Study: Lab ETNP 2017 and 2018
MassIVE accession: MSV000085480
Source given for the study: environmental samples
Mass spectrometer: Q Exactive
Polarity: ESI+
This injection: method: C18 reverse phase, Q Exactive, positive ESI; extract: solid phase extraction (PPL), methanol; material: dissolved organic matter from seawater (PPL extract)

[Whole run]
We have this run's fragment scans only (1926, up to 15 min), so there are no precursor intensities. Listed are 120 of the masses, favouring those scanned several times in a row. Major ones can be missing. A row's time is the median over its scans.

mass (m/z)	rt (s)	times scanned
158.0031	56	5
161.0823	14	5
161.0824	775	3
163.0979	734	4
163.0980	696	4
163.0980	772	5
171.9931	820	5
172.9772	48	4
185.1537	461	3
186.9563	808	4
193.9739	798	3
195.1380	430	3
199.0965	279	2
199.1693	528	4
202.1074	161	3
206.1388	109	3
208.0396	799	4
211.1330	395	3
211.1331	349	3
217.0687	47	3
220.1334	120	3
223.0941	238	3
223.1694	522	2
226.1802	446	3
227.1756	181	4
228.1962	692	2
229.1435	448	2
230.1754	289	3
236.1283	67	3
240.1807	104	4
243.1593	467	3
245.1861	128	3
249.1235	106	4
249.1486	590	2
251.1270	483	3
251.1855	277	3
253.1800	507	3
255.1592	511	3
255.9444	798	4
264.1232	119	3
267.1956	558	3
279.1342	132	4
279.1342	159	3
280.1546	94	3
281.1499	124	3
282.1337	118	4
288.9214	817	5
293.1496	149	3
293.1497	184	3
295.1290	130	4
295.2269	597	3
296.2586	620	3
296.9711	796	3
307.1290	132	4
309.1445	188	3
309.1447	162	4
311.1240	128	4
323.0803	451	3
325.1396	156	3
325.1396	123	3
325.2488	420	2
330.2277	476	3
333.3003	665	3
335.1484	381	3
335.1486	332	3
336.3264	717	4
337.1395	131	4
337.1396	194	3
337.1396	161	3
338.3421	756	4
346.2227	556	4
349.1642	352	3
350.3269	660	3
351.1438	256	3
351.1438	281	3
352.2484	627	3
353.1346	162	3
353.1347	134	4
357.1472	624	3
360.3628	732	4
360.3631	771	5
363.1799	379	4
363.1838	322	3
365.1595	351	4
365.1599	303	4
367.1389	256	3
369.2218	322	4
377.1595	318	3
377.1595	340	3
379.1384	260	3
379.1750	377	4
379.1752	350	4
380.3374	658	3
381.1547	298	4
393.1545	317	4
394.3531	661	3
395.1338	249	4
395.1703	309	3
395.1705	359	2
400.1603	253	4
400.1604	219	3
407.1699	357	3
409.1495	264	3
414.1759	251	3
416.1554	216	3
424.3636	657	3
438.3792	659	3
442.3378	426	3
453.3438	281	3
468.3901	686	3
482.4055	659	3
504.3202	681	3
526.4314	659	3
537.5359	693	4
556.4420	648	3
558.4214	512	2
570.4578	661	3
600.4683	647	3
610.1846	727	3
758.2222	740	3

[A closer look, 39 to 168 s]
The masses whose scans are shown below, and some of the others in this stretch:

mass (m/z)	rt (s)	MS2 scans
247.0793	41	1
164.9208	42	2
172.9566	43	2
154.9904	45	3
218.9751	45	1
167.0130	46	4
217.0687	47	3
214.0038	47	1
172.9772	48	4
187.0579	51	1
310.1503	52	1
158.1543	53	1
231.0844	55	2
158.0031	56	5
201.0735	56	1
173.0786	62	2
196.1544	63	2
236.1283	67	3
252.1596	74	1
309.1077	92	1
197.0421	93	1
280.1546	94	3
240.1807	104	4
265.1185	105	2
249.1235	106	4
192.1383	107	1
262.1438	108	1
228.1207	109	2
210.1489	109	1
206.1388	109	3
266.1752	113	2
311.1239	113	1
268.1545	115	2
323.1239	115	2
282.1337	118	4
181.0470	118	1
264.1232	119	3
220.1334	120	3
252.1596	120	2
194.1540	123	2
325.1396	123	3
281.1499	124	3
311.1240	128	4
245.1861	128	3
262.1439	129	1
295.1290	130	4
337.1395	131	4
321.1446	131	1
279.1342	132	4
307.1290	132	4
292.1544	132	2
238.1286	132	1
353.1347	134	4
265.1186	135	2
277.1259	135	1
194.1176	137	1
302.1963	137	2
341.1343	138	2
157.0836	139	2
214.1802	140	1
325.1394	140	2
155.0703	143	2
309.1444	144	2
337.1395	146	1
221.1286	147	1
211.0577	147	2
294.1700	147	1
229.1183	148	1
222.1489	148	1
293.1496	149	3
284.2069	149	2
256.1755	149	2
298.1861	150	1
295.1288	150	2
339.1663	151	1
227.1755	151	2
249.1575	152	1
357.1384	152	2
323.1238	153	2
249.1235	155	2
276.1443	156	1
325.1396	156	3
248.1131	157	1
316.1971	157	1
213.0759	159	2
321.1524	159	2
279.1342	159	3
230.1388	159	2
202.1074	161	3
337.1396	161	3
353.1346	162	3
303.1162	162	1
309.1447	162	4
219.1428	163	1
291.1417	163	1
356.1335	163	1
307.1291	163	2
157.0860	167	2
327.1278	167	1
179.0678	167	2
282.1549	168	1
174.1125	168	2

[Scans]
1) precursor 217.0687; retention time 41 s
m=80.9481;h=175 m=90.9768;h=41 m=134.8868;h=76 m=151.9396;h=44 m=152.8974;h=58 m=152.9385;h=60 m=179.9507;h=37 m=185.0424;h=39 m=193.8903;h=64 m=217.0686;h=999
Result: Reads as inorganic or metal-containing ion. A better scan would help confirm this. Estimated probability 0.78.

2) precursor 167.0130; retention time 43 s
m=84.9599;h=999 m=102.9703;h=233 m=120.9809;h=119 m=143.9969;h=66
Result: Reads as inorganic or metal-containing ion. Estimated probability 0.80.

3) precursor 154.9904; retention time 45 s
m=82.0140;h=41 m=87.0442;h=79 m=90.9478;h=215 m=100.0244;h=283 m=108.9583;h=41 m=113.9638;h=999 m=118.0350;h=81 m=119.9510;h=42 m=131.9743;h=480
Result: Reads as iron adduct ion (FeC4H7N2O+). Estimated probability 0.89.

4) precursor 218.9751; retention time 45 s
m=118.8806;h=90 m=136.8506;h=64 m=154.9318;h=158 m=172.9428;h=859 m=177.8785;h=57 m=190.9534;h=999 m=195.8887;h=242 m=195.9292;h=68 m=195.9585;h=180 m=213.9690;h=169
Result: Reads as inorganic or metal-containing ion. Estimated probability 0.80.

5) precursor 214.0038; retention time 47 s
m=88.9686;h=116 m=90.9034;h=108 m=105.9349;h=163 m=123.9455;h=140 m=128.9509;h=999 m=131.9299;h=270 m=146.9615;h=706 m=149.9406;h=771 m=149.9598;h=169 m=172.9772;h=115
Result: Reads as inorganic or metal-containing ion. Estimated probability 0.80.

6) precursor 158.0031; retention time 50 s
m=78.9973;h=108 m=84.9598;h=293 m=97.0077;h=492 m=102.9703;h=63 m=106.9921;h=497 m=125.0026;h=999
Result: Reads as calcium adduct ion (CaC6H4N3+). Estimated probability 0.67.

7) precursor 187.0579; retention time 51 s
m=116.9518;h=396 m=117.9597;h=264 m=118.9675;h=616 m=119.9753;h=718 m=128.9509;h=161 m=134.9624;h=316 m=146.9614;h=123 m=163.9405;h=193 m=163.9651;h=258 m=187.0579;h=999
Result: Reads as inorganic or metal-containing ion. Estimated probability 0.80.

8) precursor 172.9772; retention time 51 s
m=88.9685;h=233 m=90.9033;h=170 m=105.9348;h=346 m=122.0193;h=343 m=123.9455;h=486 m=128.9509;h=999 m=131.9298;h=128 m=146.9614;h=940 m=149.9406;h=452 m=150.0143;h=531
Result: Reads as inorganic or metal-containing ion. Estimated probability 0.80.

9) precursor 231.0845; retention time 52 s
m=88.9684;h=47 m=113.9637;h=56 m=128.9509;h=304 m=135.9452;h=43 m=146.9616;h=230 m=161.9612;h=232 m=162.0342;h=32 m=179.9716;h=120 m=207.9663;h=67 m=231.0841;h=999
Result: Reads as inorganic or metal-containing ion. Estimated probability 0.80.

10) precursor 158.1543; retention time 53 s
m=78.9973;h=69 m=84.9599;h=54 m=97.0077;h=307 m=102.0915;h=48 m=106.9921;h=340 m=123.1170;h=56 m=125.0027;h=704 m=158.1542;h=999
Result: Best ion formula, uncertain: C9H20NO+. A better scan would help confirm this. Some main peaks are unassigned, so the spectrum may be mixed.

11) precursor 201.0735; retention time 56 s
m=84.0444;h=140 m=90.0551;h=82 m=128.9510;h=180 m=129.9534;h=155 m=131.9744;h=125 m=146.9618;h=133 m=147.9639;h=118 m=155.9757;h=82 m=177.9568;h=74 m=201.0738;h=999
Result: Best ion formula, uncertain: C7H14NaO5+. Another ion of the same compound would help confirm this.

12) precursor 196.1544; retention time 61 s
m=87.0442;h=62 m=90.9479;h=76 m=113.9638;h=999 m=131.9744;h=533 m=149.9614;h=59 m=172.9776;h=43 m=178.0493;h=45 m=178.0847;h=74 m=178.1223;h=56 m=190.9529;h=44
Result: Reads as inorganic or metal-containing ion. A better scan would help confirm this. Estimated probability 0.78.

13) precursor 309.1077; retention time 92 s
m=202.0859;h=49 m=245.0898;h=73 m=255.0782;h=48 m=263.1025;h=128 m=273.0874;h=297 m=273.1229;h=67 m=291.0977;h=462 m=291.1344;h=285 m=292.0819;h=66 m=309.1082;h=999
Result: C14H17N2O6+; most likely C14H16N2O6 as [M+H]+. No structure assigned. Estimated probability 0.78.
Peak formulas, by exact mass:
309.1082 C14H17N2O6+ precursor
292.0819 C14H14NO6+ loss of NH3
291.0977 C14H15N2O5+ loss of H2O
273.0874 C14H13N2O4+ loss of 2 H2O
263.1025 C13H15N2O4+ loss of CH2O2
245.0898 C10H15NO6+•
202.0859 C12H12NO2+

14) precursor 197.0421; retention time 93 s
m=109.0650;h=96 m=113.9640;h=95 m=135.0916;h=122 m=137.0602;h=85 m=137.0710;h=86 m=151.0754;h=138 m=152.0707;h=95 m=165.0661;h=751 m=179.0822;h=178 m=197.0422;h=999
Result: No annotation.

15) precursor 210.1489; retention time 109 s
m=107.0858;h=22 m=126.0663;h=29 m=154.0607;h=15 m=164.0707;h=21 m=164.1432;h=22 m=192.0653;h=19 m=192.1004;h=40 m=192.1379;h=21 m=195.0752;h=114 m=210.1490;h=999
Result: Best ion formula, uncertain: C12H20NO2+.

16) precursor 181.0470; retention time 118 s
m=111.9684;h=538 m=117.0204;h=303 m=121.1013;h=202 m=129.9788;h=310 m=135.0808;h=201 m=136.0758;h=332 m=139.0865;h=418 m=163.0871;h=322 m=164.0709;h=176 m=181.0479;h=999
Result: Best ion formula, uncertain: C7H10NaO4+. Another ion of the same compound would help confirm this.

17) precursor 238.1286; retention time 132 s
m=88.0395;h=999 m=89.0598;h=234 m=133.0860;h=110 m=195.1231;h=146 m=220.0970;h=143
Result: [M+H]+ of C9H19NO6, probably 2-[2-[2-(2-hydroxyethoxy)ethoxy]ethoxy]ethyl carbamate, NC(=O)OCCOCCOCCOCCO. Estimated probability 0.73. Likely class: Carboxylic acids and derivatives.
Peak formulas, by exact mass:
195.1231 C8H19O5+ loss of HNCO
133.0860 C6H13O3+ (*CCOCCOCCO)
89.0598 C4H9O2+ (*CCOCCO)
88.0395 C3H6NO2+
Ranked candidates for C9H19NO6 [M+H]+:
2-[2-[2-(2-hydroxyethoxy)ethoxy]ethoxy]ethyl carbamate, NC(=O)OCCOCCOCCOCCO 73%
something else 27%

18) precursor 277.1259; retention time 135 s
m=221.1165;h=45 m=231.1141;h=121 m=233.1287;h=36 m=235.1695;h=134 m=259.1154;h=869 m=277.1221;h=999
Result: Neutral losses: H2O to 259.1154. Tentative formulas, best first: C16H21O2S+ 0.51. If right, neutral C16H20O2S, [M+H]+.

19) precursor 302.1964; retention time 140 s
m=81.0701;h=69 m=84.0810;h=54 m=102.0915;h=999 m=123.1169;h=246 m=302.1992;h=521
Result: Tentative formulas, best first: C15H28NO5+ 0.71. If right, neutral C15H27NO5, [M+H]+. Assuming C15H28NO5+: assigned ions: 123.1169 C9H15+, 102.0915 C5H12NO+, 84.0810 C5H10N+, 81.0701 C6H9+.

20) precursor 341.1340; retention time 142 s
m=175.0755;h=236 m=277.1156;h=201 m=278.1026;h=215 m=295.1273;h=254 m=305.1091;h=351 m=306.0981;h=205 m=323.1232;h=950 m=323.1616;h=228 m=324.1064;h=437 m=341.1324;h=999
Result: Neutral losses: NH3 to 324.1064, H2O to 323.1232, H2O + NH3 to 306.0981.

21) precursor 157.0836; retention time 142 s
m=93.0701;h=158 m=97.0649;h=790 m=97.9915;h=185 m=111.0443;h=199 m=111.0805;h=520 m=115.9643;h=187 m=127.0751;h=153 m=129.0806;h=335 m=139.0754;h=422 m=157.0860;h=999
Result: The ion is C6H14NaO3+. Another ion of the same compound would help confirm this.

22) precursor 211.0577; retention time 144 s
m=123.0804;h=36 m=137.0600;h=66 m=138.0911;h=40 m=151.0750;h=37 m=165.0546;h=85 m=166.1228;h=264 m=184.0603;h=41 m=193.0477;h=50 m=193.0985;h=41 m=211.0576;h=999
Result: Neutral losses: H2O to 193.0477.

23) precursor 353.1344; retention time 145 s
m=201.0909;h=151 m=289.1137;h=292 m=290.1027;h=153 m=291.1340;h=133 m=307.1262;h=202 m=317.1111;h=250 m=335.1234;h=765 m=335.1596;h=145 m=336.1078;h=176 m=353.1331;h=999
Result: Best ion formula, uncertain: C16H21N2O7+. Estimated probability 0.60.
Peak formulas, by exact mass:
353.1331 C16H21N2O7+ precursor
336.1078 C16H18NO7+ loss of NH3
335.1234 C16H19N2O6+ loss of H2O
291.1340 C15H19N2O4+ loss of CH2O3
290.1027 C15H16NO5+ loss of CH5NO2
201.0909 C13H13O2+

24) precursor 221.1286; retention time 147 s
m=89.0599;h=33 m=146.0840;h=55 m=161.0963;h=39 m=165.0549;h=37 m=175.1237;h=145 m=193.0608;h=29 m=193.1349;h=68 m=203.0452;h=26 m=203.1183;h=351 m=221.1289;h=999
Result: C12H17N2O2+; most likely C12H16N2O2 as [M+H]+. No structure assigned. Estimated probability 0.74.
Peak formulas, by exact mass:
221.1289 C12H17N2O2+ precursor
203.1183 C12H15N2O+ loss of H2O
175.1237 C11H15N2+ loss of CH2O2
161.0963 C11H13O+ loss of CH4N2O
146.0840 C9H10N2+•

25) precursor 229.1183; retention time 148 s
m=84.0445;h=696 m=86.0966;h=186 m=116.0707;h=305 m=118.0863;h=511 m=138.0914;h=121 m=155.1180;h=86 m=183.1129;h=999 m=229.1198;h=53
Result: C10H16N2O4, [M+H]+: Pyroglutamylvaline or an isomer (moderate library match). CC(C)C(NC(=O)C1CCC(=O)N1)C(=O)O.
Peak formulas, by exact mass:
229.1198 C10H17N2O4+ precursor
183.1129 C9H15N2O2+ loss of CH2O2
155.1180 C8H15N2O+ loss of C2H2O3
138.0914 C8H12NO+ loss of C2H5NO3
118.0863 C5H12NO2+
116.0707 C5H10NO2+
86.0966 C5H12N+
84.0445 C4H6NO+

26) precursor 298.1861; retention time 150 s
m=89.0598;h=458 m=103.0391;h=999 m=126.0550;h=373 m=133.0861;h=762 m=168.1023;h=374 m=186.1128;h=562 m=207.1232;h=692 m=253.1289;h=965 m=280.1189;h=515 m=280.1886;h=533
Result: The ion is C12H28NO7+. Estimated probability 0.96.
Peak formulas, by exact mass:
253.1289 C10H21O7+ loss of C2H7N
207.1232 C9H19O5+ loss of C3H9NO2
186.1128 C9H16NO3+
168.1023 C9H14NO2+
133.0861 C6H13O3+
103.0391 C4H7O3+
89.0598 C4H9O2+

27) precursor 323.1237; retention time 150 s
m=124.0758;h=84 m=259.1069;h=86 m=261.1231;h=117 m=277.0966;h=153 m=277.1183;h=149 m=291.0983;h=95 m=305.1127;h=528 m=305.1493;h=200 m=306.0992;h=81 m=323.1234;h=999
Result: C15H19N2O6+; most likely C15H18N2O6 as [M+H]+. No structure assigned. Estimated probability 0.79.
Peak formulas, by exact mass:
323.1234 C15H19N2O6+ precursor
305.1127 C15H17N2O5+ loss of H2O
291.0983 C14H15N2O5+ loss of CH4O
277.1183 C14H17N2O4+ loss of CH2O2
261.1231 C14H17N2O3+ loss of CH2O3
124.0758 C7H10NO+

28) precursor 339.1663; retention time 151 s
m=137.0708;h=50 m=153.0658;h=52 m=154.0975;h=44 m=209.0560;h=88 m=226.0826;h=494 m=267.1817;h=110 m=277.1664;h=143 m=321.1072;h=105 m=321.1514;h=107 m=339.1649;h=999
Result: Best ion formula, uncertain: C15H23N4O5+. Estimated probability 0.81.
Peak formulas, by exact mass:
339.1649 C15H23N4O5+ precursor
277.1664 C14H21N4O2+ loss of CH2O3
267.1817 C13H23N4O2+ loss of C2O3
226.0826 C9H12N3O4+
209.0560 C9H9N2O4+
154.0975 C7H12N3O+
153.0658 C7H9N2O2+
137.0708 C7H9N2O+

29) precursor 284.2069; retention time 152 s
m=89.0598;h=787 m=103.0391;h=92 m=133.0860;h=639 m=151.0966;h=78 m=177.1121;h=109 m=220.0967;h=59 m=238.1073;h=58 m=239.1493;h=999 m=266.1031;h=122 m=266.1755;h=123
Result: C12H30NO6+; most likely C12H26O6 as [M+NH4]+. No structure assigned. Estimated probability 0.92. Likely class: Organooxygen compounds.
Peak formulas, by exact mass:
239.1493 C10H23O6+ loss of C2H7N
151.0966 C6H15O4+
133.0860 C6H13O3+
103.0391 C4H7O3+
89.0598 C4H9O2+
Ranked candidates for C12H26O6 [M+NH4]+:
3,6,9,12,15-Pentaoxaheptadecan-1-ol, CCOCCOCCOCCOCCOCCO 41%
something else 59%

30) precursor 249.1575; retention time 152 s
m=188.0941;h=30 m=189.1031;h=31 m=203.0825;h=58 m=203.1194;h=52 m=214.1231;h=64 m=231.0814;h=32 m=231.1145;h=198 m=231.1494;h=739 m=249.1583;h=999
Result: The ion is C12H22N2NaO2+. Another ion of the same compound would help confirm this.

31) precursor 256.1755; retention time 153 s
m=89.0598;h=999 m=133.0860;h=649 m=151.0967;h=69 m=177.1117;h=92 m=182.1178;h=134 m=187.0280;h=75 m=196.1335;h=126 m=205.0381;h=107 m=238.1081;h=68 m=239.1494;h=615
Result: [M+NH4]+ of C10H22O6, probably pentaethylene glycol, OCCOCCOCCOCCOCCO. Estimated probability 0.88.
Peak formulas, by exact mass:
239.1494 C10H23O6+ loss of NH3
177.1117 C8H17O4+ (*CCOCCOCCOCCO)
151.0967 C6H15O4+ (*OCCOCCOCCO)
133.0860 C6H13O3+ (*CCOCCOCCO)
89.0598 C4H9O2+ (*CCOCCO)
Ranked candidates for C10H22O6 [M+NH4]+:
pentaethylene glycol, OCCOCCOCCOCCOCCO 88%
something else 12%

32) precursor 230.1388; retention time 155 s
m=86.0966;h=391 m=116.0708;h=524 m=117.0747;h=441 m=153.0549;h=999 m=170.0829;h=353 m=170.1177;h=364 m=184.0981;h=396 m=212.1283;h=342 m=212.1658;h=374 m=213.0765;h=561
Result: The ion is C11H20NO4+. Estimated probability 0.96.
Peak formulas, by exact mass:
212.1283 C11H18NO3+ loss of H2O
170.1177 C9H16NO2+ loss of C2H4O2
153.0549 C8H9O3+
116.0708 C5H10NO2+
86.0966 C5H12N+
Ranked candidates for C11H16O4 [M+NH4]+:
5-propoxy-4,10-dioxatricyclo[5.2.1.02,6]decan-3-one, CCCOC1OC(=O)C2C3CCC(O3)C12 6%
5-propan-2-yloxy-4,10-dioxatricyclo[5.2.1.02,6]decan-3-one, CC(C)OC1OC(=O)C2C3CCC(O3)C12 6%
something else 88%

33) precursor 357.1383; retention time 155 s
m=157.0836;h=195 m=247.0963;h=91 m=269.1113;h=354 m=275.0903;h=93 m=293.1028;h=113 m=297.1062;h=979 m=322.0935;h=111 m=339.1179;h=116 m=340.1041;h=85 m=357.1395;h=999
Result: Tentative formulas, best first: C18H21N4O2S+ 0.28.

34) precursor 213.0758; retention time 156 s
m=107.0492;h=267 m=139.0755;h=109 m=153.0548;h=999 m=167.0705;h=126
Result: The ion is C10H13O5+. Estimated probability 1.00.
Peak formulas, by exact mass:
167.0705 C9H11O3+ loss of CH2O2
153.0548 C8H9O3+ loss of C2H4O2
139.0755 C8H11O2+ loss of C2H2O3
107.0492 C7H7O+

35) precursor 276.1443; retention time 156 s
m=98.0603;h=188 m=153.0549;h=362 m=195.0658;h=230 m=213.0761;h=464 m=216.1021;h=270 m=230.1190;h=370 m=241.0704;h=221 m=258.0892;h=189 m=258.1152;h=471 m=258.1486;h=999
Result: The ion is C12H22NO6+. A better scan would help confirm this.

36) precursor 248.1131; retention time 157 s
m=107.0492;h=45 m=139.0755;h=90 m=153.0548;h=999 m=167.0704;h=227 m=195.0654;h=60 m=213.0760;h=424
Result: C10H18NO6+; most likely C10H14O6 as [M+NH4]+. No structure assigned. Estimated probability 0.96.
Peak formulas, by exact mass:
213.0760 C10H13O5+ loss of H2O + NH3
195.0654 C10H11O4+ loss of 2 H2O + NH3
167.0704 C9H11O3+
153.0548 C8H9O3+
139.0755 C8H11O2+
107.0492 C7H7O+

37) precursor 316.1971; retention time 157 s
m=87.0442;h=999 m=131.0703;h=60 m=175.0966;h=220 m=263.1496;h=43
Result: Best ion formula, uncertain: C12H30NO8+. Estimated probability 0.66.
Peak formulas, by exact mass:
263.1496 C12H23O6+ loss of 2 H2O + NH3
131.0703 C6H11O3+
87.0442 C4H7O2+

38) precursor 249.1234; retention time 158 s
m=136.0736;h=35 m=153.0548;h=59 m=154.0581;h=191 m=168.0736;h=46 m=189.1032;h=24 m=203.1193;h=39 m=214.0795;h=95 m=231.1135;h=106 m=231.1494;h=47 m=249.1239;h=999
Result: Best ion formula, uncertain: C13H17N2O3+.

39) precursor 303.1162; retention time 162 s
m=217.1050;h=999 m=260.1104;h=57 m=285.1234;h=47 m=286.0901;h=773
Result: C10H20N2NaO7+; most likely C10H20N2O7 as [M+Na]+. No structure assigned. Another ion of the same compound would help confirm this. Estimated probability 0.87.
Peak formulas, by exact mass:
286.0901 C10H17NNaO7+ loss of NH3
260.1104 C9H19NNaO6+ loss of HNCO
217.1050 C8H18NaO5+ loss of C2H2N2O2

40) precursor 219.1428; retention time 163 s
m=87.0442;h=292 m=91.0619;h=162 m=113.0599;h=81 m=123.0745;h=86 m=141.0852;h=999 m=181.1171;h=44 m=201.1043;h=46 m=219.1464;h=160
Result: By mass alone: 87.0442 C4H7O2+.

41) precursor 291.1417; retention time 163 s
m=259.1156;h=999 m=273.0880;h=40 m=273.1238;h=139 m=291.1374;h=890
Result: Neutral losses: CH4O to 259.1156. Tentative formulas, best first: C17H23O2S+ 0.22.

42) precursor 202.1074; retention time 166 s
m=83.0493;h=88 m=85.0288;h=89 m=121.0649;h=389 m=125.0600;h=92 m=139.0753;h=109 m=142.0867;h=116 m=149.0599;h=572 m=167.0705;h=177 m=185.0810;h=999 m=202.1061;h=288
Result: The ion is C9H16NO4+. Estimated probability 0.97.
Peak formulas, by exact mass:
202.1061 C9H16NO4+ precursor
185.0810 C9H13O4+ loss of NH3
167.0705 C9H11O3+ loss of H2O + NH3
149.0599 C9H9O2+ loss of 2 H2O + NH3
142.0867 C7H12NO2+ loss of C2H4O2
139.0753 C8H11O2+ loss of CH5NO2
125.0600 C7H9O2+ loss of C2H7NO2
121.0649 C8H9O+
85.0288 C4H5O2+
83.0493 C5H7O+

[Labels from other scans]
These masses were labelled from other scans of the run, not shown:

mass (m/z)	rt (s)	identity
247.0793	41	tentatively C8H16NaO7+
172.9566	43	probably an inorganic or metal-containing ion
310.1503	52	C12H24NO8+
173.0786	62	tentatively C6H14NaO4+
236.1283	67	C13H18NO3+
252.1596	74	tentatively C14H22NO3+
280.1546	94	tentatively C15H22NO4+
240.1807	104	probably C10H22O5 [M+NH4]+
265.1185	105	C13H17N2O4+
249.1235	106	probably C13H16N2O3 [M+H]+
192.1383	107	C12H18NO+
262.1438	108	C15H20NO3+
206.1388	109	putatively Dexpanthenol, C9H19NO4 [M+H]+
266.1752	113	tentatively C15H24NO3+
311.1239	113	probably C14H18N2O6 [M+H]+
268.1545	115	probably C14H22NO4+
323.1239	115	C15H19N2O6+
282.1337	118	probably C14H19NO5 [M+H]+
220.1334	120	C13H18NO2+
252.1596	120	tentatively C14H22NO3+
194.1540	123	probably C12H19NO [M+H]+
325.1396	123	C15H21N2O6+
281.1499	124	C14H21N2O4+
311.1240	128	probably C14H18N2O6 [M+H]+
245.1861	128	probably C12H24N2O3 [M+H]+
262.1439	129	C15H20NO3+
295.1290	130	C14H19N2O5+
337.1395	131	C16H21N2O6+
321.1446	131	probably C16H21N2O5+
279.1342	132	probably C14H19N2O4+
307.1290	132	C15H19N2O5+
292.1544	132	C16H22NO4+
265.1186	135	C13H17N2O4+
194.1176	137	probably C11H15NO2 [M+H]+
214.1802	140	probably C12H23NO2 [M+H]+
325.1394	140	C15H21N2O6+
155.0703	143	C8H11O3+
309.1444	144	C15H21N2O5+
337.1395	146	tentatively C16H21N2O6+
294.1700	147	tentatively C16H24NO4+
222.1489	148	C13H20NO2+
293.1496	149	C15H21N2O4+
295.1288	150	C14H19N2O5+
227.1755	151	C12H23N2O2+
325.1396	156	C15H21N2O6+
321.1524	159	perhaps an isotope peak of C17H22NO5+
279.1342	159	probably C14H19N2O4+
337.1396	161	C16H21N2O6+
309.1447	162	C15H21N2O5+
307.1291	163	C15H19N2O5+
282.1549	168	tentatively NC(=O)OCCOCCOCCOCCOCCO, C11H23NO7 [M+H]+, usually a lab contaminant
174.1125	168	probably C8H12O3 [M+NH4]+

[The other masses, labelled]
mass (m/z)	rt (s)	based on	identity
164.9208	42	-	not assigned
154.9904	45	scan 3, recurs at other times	probably an iron adduct ion (perhaps background, or a peak's tail)
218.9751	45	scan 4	probably an inorganic or metal-containing ion
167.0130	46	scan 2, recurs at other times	probably an inorganic or metal-containing ion (perhaps background, or a peak's tail)
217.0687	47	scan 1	probably an inorganic or metal-containing ion
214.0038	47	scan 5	probably an inorganic or metal-containing ion
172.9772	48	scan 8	probably an inorganic or metal-containing ion
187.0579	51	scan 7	probably an inorganic or metal-containing ion
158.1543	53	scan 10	tentatively C9H20NO+ (the spectrum may be mixed)
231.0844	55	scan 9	probably an inorganic or metal-containing ion
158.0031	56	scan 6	probably a calcium adduct ion
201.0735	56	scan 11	tentatively C7H14NaO5+
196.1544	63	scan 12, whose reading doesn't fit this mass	not assigned
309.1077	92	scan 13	probably C14H16N2O6 [M+H]+
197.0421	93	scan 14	not assigned
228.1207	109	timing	probably [M+Na]+ of the molecule that gives 206.1388 (putatively Dexpanthenol)
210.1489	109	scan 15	tentatively C12H20NO2+
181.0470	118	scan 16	tentatively C7H10NaO4+
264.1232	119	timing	probably [M+H-H2O]+ of the molecule that gives 282.1337 (C14H19NO5)
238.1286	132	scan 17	likely 2-[2-[2-(2-hydroxyethoxy)ethoxy]ethoxy]ethyl carbamate, C9H19NO6 [M+H]+, usually a lab contaminant
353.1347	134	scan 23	tentatively C16H21N2O7+
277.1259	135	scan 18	not assigned
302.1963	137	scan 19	not assigned
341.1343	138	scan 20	not assigned
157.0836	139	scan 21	probably C6H14NaO3+
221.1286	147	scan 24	probably C12H16N2O2 [M+H]+
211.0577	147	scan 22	not assigned
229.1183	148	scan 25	tentatively Pyroglutamylvaline or an isomer, C10H16N2O4 [M+H]+
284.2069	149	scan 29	probably C12H26O6 [M+NH4]+, in a PEG-type series, so probably a contaminant
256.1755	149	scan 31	likely pentaethylene glycol, C10H22O6 [M+NH4]+, usually a lab contaminant
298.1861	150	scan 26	C12H28NO7+
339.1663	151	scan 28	tentatively C15H23N4O5+
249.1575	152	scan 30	probably C12H22N2NaO2+
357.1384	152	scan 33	not assigned
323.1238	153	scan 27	probably C15H18N2O6 [M+H]+
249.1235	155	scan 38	tentatively C13H17N2O3+
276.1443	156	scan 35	probably C12H22NO6+
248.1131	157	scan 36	probably C10H14O6 [M+NH4]+
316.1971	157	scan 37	tentatively C12H30NO8+
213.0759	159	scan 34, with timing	probably [M+H-H2O]+ of the molecule that gives 248.1131 (C10H14O6)
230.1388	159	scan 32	C11H20NO4+
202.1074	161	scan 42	C9H16NO4+
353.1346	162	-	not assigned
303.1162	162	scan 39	probably C10H20N2O7 [M+Na]+
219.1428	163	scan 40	not assigned
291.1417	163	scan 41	not assigned
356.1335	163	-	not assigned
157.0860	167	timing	probably [M+H]+ of the molecule that gives 174.1125 (C8H12O3)
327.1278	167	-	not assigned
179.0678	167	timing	probably [M+Na]+ of the molecule that gives 174.1125 (C8H12O3)

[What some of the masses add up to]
- At 109 s, 2 masses probably come from one molecule, putatively Dexpanthenol (C9H19NO4): 206.1388 [M+H]+ and 228.1207 [M+Na]+.
- At 118 s, 2 masses probably come from one molecule, C14H19NO5: 282.1337 [M+H]+ and 264.1232 [M+H-H2O]+.
- At 157 s, 2 masses probably come from one molecule, C10H14O6: 248.1131 [M+NH4]+ and 213.0759 [M+H-H2O]+.
- At 168 s, 3 masses probably come from one molecule, C8H12O3: 174.1125 [M+NH4]+, 157.0860 [M+H]+ and 179.0678 [M+Na]+.